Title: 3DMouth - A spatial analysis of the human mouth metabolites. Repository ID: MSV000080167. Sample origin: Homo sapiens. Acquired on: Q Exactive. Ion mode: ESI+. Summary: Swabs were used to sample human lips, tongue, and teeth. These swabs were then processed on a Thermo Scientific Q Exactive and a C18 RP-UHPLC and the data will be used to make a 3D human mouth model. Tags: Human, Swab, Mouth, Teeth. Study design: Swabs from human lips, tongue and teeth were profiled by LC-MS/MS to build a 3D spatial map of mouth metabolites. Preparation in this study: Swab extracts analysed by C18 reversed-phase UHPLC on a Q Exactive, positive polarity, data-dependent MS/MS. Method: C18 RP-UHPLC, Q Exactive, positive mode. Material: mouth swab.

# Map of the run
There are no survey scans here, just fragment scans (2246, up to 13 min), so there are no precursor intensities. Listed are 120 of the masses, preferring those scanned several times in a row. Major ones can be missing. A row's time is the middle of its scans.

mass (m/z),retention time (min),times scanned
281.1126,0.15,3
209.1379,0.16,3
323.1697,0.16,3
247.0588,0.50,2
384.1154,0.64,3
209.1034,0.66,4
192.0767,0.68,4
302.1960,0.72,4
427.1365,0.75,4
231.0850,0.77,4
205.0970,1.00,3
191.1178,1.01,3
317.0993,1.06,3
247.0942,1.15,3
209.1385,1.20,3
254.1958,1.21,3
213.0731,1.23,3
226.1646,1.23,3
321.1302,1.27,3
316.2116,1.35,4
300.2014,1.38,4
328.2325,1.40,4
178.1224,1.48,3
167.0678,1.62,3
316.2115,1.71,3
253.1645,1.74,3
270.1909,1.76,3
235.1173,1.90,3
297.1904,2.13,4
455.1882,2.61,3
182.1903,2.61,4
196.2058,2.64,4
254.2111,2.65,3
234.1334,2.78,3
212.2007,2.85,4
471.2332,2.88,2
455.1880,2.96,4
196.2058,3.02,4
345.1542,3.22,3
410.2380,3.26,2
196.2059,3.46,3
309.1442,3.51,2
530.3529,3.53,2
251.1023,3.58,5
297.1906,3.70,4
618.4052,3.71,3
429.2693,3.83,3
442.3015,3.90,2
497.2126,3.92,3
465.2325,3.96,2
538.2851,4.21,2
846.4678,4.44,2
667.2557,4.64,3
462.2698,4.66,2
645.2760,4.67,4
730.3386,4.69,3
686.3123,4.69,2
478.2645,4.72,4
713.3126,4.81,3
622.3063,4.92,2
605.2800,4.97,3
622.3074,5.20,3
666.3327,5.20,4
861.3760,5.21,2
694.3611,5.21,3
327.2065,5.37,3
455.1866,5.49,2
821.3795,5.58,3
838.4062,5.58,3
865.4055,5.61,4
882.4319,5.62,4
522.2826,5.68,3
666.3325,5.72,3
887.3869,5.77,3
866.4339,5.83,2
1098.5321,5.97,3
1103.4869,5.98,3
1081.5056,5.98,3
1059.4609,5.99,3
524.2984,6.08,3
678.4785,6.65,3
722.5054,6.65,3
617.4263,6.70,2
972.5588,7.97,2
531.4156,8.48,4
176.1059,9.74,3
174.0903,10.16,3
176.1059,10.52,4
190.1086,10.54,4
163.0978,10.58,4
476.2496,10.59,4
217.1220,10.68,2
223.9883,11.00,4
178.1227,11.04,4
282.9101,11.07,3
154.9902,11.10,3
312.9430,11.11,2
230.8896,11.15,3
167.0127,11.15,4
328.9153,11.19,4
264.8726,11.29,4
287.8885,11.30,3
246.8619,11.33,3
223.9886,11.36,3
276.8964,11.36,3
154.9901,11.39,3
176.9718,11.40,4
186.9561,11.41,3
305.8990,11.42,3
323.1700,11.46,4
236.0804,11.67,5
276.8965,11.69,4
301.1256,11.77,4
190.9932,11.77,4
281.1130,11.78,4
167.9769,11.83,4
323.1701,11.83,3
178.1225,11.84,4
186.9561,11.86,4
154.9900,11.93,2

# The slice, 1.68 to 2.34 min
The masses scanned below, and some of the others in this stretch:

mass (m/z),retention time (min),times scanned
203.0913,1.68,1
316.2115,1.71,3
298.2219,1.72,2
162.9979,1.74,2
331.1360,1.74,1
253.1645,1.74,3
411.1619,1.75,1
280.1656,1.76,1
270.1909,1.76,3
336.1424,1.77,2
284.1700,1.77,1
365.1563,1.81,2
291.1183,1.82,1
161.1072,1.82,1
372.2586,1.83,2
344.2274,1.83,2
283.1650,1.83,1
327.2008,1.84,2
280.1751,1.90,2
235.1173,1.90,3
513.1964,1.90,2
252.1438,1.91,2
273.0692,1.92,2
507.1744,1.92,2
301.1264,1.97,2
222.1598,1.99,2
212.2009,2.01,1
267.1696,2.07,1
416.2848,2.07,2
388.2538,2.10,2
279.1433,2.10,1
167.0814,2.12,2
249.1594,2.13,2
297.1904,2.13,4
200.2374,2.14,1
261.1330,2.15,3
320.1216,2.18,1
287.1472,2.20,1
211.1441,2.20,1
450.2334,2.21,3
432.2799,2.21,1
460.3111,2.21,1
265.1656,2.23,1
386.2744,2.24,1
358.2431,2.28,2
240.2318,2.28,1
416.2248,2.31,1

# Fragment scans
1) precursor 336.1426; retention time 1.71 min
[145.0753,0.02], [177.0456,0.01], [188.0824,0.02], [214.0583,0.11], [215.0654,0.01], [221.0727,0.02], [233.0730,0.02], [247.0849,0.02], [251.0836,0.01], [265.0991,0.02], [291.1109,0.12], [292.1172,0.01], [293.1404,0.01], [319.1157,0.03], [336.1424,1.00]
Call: Ion formula probably C16H19N5NaO2+. This scan alone may not settle the call. (p = 0.70).
Peak assignments:
- 188.0824: C10H10N3O+
- 214.0583: C9H9N3NaO2+
- 247.0849: C14H12N2NaO+ loss of C2H7N3O
- 319.1157: C16H16N4NaO2+ loss of NH3
- 336.1424: C16H19N5NaO2+ precursor

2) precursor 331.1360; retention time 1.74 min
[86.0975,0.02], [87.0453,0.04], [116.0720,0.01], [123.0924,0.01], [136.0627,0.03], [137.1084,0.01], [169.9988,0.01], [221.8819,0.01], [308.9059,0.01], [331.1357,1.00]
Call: By mass alone: 123.0924 C7H11N2+.

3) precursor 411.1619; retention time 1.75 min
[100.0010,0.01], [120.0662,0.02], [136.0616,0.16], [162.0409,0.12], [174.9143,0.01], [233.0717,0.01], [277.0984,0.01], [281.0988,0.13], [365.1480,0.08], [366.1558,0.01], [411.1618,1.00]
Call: Ion formula probably C18H28NaO9+. This ion alone may not settle the call.

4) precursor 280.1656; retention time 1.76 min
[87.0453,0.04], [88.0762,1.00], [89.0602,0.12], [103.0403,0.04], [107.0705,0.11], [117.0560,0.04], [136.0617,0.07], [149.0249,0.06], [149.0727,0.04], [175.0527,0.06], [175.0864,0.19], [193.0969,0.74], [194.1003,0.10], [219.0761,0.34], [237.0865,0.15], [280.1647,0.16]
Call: Ion formula probably C14H22N3O3+. (p = 0.52).
Peak assignments:
- 88.0762: C4H10NO+
- 107.0705: C4H11O3+
- 175.0864: C10H11N2O+
- 193.0969: C10H13N2O2+ loss of C4H9NO
- 280.1647: C14H22N3O3+ precursor

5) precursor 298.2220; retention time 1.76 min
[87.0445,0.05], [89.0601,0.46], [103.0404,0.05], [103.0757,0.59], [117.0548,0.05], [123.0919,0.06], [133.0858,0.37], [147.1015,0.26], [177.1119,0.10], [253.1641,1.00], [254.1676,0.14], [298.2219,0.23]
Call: Ion formula probably C13H32NO6+. (p = 0.57).
Peak assignments:
- 87.0445: C4H7O2+
- 89.0601: C4H9O2+
- 103.0757: C5H11O2+
- 117.0548: C5H9O3+
- 147.1015: C7H15O3+
- 253.1641: C11H25O6+ loss of C2H7N
- 298.2219: C13H32NO6+ precursor

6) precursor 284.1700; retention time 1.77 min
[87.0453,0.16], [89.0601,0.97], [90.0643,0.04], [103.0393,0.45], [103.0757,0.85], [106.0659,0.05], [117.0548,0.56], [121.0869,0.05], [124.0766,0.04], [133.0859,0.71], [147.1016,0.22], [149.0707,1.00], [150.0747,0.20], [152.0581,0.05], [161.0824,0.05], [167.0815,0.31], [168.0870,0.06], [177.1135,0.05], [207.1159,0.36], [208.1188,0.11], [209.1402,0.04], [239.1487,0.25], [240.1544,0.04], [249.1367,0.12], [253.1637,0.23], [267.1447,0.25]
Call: Ion C11H26NO7+, likely [M+NH4]+ of C11H22O7; structure open. (p = 0.95).
Structure candidates for C11H22O7 [M+NH4]+, most likely first:
- 18% O=COCCOCCOCCOCCOCCO (in silico)
- 82% other
Peak assignments:
- 89.0601: C4H9O2+
- 103.0393: C4H7O3+
- 103.0757: C5H11O2+
- 117.0548: C5H9O3+
- 121.0869: C5H13O3+
- 147.1016: C7H15O3+
- 177.1135: C8H17O4+
- 239.1487: C10H23O6+ loss of CH3NO
- 267.1447: C11H23O7+ loss of NH3

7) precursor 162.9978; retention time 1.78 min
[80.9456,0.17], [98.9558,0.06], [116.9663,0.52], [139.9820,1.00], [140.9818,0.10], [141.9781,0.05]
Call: Likely inorganic or metal-containing ion. (p = 0.80)

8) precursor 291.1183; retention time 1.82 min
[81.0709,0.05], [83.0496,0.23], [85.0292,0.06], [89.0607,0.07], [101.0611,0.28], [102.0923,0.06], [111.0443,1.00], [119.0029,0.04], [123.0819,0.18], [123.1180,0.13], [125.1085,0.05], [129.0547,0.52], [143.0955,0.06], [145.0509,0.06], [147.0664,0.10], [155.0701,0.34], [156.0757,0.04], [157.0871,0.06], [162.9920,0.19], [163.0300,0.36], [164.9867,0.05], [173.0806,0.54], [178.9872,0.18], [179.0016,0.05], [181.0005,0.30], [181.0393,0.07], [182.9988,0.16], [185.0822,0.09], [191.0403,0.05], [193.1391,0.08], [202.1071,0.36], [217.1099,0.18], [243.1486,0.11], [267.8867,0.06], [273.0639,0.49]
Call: Tentative formulas, best first: C11H19N2O7+ 0.30. By mass alone: 157.0871 C8H13O3+, 123.1180 C9H15+, 111.0443 C6H7O2+, 102.0923 C5H12NO+, 89.0607 C4H9O2+, 85.0292 C4H5O2+, 83.0496 C5H7O+, 81.0709 C6H9+.

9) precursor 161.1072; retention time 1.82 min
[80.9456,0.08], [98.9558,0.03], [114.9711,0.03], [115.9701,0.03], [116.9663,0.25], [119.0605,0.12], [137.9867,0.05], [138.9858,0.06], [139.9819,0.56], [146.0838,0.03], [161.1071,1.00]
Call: Ion formula probably C10H13N2+. This spectrum alone may not be enough to confirm it.

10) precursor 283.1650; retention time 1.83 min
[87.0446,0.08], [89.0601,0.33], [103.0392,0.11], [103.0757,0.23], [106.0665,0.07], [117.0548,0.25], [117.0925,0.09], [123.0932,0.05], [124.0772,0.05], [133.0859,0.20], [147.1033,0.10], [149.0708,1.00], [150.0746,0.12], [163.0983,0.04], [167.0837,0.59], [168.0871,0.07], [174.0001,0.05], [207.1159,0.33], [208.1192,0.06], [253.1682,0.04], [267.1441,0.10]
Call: Ion C14H23N2O4+, likely [M+H]+ of C14H22N2O4; structure open. (p = 0.90). Class: Benzene and substituted derivatives. This scan alone may not settle the call.
Peak assignments:
- 87.0446: C4H7O2+
- 103.0392: C4H7O3+
- 103.0757: C5H11O2+
- 117.0548: C5H9O3+
- 149.0708: C8H9N2O+

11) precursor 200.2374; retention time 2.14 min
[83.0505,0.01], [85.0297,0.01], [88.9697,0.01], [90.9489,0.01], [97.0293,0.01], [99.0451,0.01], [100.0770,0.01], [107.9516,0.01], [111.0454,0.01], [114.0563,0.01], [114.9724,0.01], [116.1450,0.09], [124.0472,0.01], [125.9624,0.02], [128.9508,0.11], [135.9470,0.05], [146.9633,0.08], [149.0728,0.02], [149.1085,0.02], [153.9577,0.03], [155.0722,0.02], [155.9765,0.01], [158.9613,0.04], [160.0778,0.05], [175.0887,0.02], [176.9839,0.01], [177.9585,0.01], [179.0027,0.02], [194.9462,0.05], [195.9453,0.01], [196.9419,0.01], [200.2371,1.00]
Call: Ion formula probably C13H30N+.

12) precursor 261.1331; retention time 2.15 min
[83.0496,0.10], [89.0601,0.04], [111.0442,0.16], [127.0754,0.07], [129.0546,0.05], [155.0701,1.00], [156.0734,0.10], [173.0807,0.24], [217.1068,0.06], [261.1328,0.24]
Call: Reads as magnesium adduct ion (MgC12H19N3O2+). (p = 0.65)

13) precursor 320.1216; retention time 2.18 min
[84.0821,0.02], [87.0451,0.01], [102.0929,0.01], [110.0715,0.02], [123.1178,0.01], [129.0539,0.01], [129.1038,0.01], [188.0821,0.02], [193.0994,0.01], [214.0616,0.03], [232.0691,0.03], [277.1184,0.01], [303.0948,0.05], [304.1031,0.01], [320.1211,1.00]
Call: Ion C13H19N3NaO5+, likely [M+Na]+ of C13H19N3O5; structure open. (p = 0.87).
Peak assignments:
- 87.0451: C4H7O2+
- 110.0715: C5H8N3+
- 123.1178: C9H15+
- 188.0821: C10H10N3O+
- 214.0616: C11H8N3O2+
- 232.0691: C9H11N3NaO3+ loss of C4H8O2
- 303.0948: C13H16N2NaO5+ loss of NH3
- 304.1031: C13H17N2NaO5+•
- 320.1211: C13H19N3NaO5+ precursor

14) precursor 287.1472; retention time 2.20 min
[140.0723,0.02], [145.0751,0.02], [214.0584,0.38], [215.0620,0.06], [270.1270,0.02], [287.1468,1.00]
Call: Ion formula probably C13H20N4NaO2+. This ion alone may not settle the call. (p = 0.75).
Peak assignments:
- 214.0584: C9H9N3NaO2+ loss of C4H11N
- 287.1468: C13H20N4NaO2+ precursor

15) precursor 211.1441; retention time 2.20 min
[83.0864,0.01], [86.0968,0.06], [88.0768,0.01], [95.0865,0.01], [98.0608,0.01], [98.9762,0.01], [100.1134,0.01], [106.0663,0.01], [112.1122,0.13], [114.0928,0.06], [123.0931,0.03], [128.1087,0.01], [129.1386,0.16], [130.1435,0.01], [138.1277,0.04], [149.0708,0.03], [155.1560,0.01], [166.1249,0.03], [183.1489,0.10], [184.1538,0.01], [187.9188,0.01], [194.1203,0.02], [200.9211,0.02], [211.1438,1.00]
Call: Ion C11H19N2O2+, likely [M+H]+ of C11H18N2O2; structure open. (p = 0.72).
Structure candidates for C11H18N2O2 [M+H]+, most likely first:
- 14% Cyclo(proline-leucine), CC(C)CC1NC(=O)C2CCCN2C1=O
- 86% other
Peak assignments:
- 83.0864: C6H11+
- 86.0968: C5H12N+
- 88.0768: C4H10NO+
- 95.0865: C7H11+
- 98.0608: C5H8NO+
- 106.0663: C7H8N+
- 112.1122: C7H14N+ loss of C4H5NO2
- 129.1386: C7H17N2+ loss of C4H2O2
- 138.1277: C9H16N+ loss of C2H3NO2
- 149.0708: C8H9N2O+
- 183.1489: C10H19N2O+ loss of CO
- 211.1438: C11H19N2O2+ precursor

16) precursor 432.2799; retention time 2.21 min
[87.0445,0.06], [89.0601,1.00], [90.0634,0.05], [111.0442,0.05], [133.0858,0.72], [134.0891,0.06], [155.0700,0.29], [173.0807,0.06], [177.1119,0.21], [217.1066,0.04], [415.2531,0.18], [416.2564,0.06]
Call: Likely Nonaethylene glycol, OCCOCCOCCOCCOCCOCCOCCOCCOCCO (C18H38O10, [M+NH4]+). (p = 0.86). Class: Organooxygen compounds.
Structure candidates for C18H38O10 [M+NH4]+, most likely first:
- 86% Nonaethylene glycol, OCCOCCOCCOCCOCCOCCOCCOCCOCCO
- 14% other
Peak assignments:
- 87.0445: C4H7O2+
- 89.0601: C4H9O2+ from *CCOCCO
- 111.0442: C6H7O2+
- 177.1119: C8H17O4+ from *CCOCCOCCOCCO
- 217.1066: C10H17O5+
- 415.2531: C18H39O10+ loss of NH3

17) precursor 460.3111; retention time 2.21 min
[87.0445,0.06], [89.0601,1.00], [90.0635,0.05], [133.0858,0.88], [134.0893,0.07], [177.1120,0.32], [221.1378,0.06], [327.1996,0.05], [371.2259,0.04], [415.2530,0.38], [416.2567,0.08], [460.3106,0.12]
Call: [M+NH4]+ of C20H42O10; best candidate, uncertain: PEG-10EO, CCOCCOCCOCCOCCOCCOCCOCCOCCOCCO. (p = 0.55). Class: Organooxygen compounds.
Structure candidates for C20H42O10 [M+NH4]+, most likely first:
- 55% PEG-10EO, CCOCCOCCOCCOCCOCCOCCOCCOCCOCCO
- 45% other
Peak assignments:
- 87.0445: C4H7O2+
- 89.0601: C4H9O2+
- 177.1120: C8H17O4+
- 221.1378: C10H21O5+
- 415.2530: C18H39O10+ loss of C2H7N
- 460.3106: C20H46NO10+ precursor

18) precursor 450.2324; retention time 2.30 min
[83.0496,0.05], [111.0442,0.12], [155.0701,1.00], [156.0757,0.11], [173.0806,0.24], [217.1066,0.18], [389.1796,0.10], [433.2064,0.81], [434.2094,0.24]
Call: Likely 1,4,7,14,17,20-hexaoxacyclohexacosane-8,13,21,26-tetrone, O=C1CCCCC(=O)OCCOCCOC(=O)CCCCC(=O)OCCOCCO1 (C20H32O10, [M+NH4]+). (p = 0.74). Class: Carboxylic acids and derivatives.
Structure candidates for C20H32O10 [M+NH4]+, most likely first:
- 74% 1,4,7,14,17,20-hexaoxacyclohexacosane-8,13,21,26-tetrone, O=C1CCCCC(=O)OCCOCCOC(=O)CCCCC(=O)OCCOCCO1
- 26% other
Peak assignments:
- 83.0496: C5H7O+
- 111.0442: C6H7O2+
- 217.1066: C10H17O5+
- 389.1796: C18H29O9+ loss of C2H7NO
- 433.2064: C20H33O10+ loss of NH3

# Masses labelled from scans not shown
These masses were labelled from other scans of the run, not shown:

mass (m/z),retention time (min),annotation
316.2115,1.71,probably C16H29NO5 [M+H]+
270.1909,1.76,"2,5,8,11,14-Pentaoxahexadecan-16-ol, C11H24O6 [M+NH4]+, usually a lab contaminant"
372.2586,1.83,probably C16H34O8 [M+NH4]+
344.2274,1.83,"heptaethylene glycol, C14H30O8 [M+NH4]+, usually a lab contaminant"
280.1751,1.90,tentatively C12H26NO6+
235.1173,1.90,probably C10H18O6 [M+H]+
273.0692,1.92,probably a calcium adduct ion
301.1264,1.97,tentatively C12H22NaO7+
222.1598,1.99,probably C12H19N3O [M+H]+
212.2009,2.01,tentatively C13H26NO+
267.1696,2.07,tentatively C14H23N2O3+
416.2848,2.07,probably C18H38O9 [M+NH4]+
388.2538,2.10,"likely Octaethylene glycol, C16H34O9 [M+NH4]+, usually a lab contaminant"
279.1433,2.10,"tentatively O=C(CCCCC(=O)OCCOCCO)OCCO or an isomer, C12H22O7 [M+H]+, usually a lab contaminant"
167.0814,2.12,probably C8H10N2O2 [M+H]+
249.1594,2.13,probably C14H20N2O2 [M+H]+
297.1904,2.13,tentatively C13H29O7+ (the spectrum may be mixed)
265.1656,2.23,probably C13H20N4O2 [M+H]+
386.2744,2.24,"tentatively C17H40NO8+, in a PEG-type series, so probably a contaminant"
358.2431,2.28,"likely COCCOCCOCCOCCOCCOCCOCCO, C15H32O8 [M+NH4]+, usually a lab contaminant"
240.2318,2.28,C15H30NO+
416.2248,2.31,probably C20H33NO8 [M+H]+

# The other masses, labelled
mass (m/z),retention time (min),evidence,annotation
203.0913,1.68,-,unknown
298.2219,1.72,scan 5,"tentatively C13H32NO6+, in a PEG-type series, so probably a contaminant"
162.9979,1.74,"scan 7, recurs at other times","probably an inorganic or metal-containing ion (perhaps background, or a peak's tail)"
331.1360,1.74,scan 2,unknown
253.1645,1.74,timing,"probably [M+H]+ of the molecule that gives 270.1909 (2,5,8,11,14-Pentaoxahexadecan-16-ol), usually a lab contaminant"
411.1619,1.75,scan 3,tentatively C18H28NaO9+
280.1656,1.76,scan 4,tentatively C14H22N3O3+
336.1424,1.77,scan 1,tentatively C16H19N5NaO2+
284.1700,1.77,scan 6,probably C11H22O7 [M+NH4]+
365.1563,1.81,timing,"probably [M+K]+ of the molecule that gives 344.2274 (heptaethylene glycol), usually a lab contaminant"
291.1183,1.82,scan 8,unknown
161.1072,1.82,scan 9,tentatively C10H13N2+
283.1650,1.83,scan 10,probably C14H22N2O4 [M+H]+
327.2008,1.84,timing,"probably [M+H]+ of the molecule that gives 344.2274 (heptaethylene glycol), usually a lab contaminant"
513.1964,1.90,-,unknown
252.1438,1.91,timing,probably [M+NH4]+ of the molecule that gives 235.1173 (C10H18O6)
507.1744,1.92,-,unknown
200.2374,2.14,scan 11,tentatively C13H30N+
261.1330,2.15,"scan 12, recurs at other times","probably a magnesium adduct ion (perhaps background, or a peak's tail)"
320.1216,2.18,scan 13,probably C13H19N3O5 [M+Na]+
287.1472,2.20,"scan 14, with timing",probably [M+Na]+ of the molecule that gives 265.1656 (C13H20N4O2)
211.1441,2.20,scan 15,probably C11H18N2O2 [M+H]+
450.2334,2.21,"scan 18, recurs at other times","likely 1,4,7,14,17,20-hexaoxacyclohexacosane-8,13,21,26-tetrone, C20H32O10 [M+NH4]+, usually a lab contaminant (perhaps background, or a peak's tail)"
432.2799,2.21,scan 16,"likely Nonaethylene glycol, C18H38O10 [M+NH4]+, usually a lab contaminant"
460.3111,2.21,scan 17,"tentatively PEG-10EO, C20H42O10 [M+NH4]+, usually a lab contaminant"

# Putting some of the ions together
- At 1.76 min, 2 masses probably come from one molecule, 2,5,8,11,14-Pentaoxahexadecan-16-ol (C11H24O6), usually a lab contaminant: 270.1909 [M+NH4]+ and 253.1645 [M+H]+.
- At 1.83 min, 3 masses probably come from one molecule, heptaethylene glycol (C14H30O8), usually a lab contaminant: 344.2274 [M+NH4]+, 327.2008 [M+H]+ and 365.1563 [M+K]+.
- At 1.90 min, 2 masses probably come from one molecule, C10H18O6: 235.1173 [M+H]+ and 252.1438 [M+NH4]+.
- At 2.23 min, 2 masses probably come from one molecule, C13H20N4O2: 265.1656 [M+H]+ and 287.1472 [M+Na]+.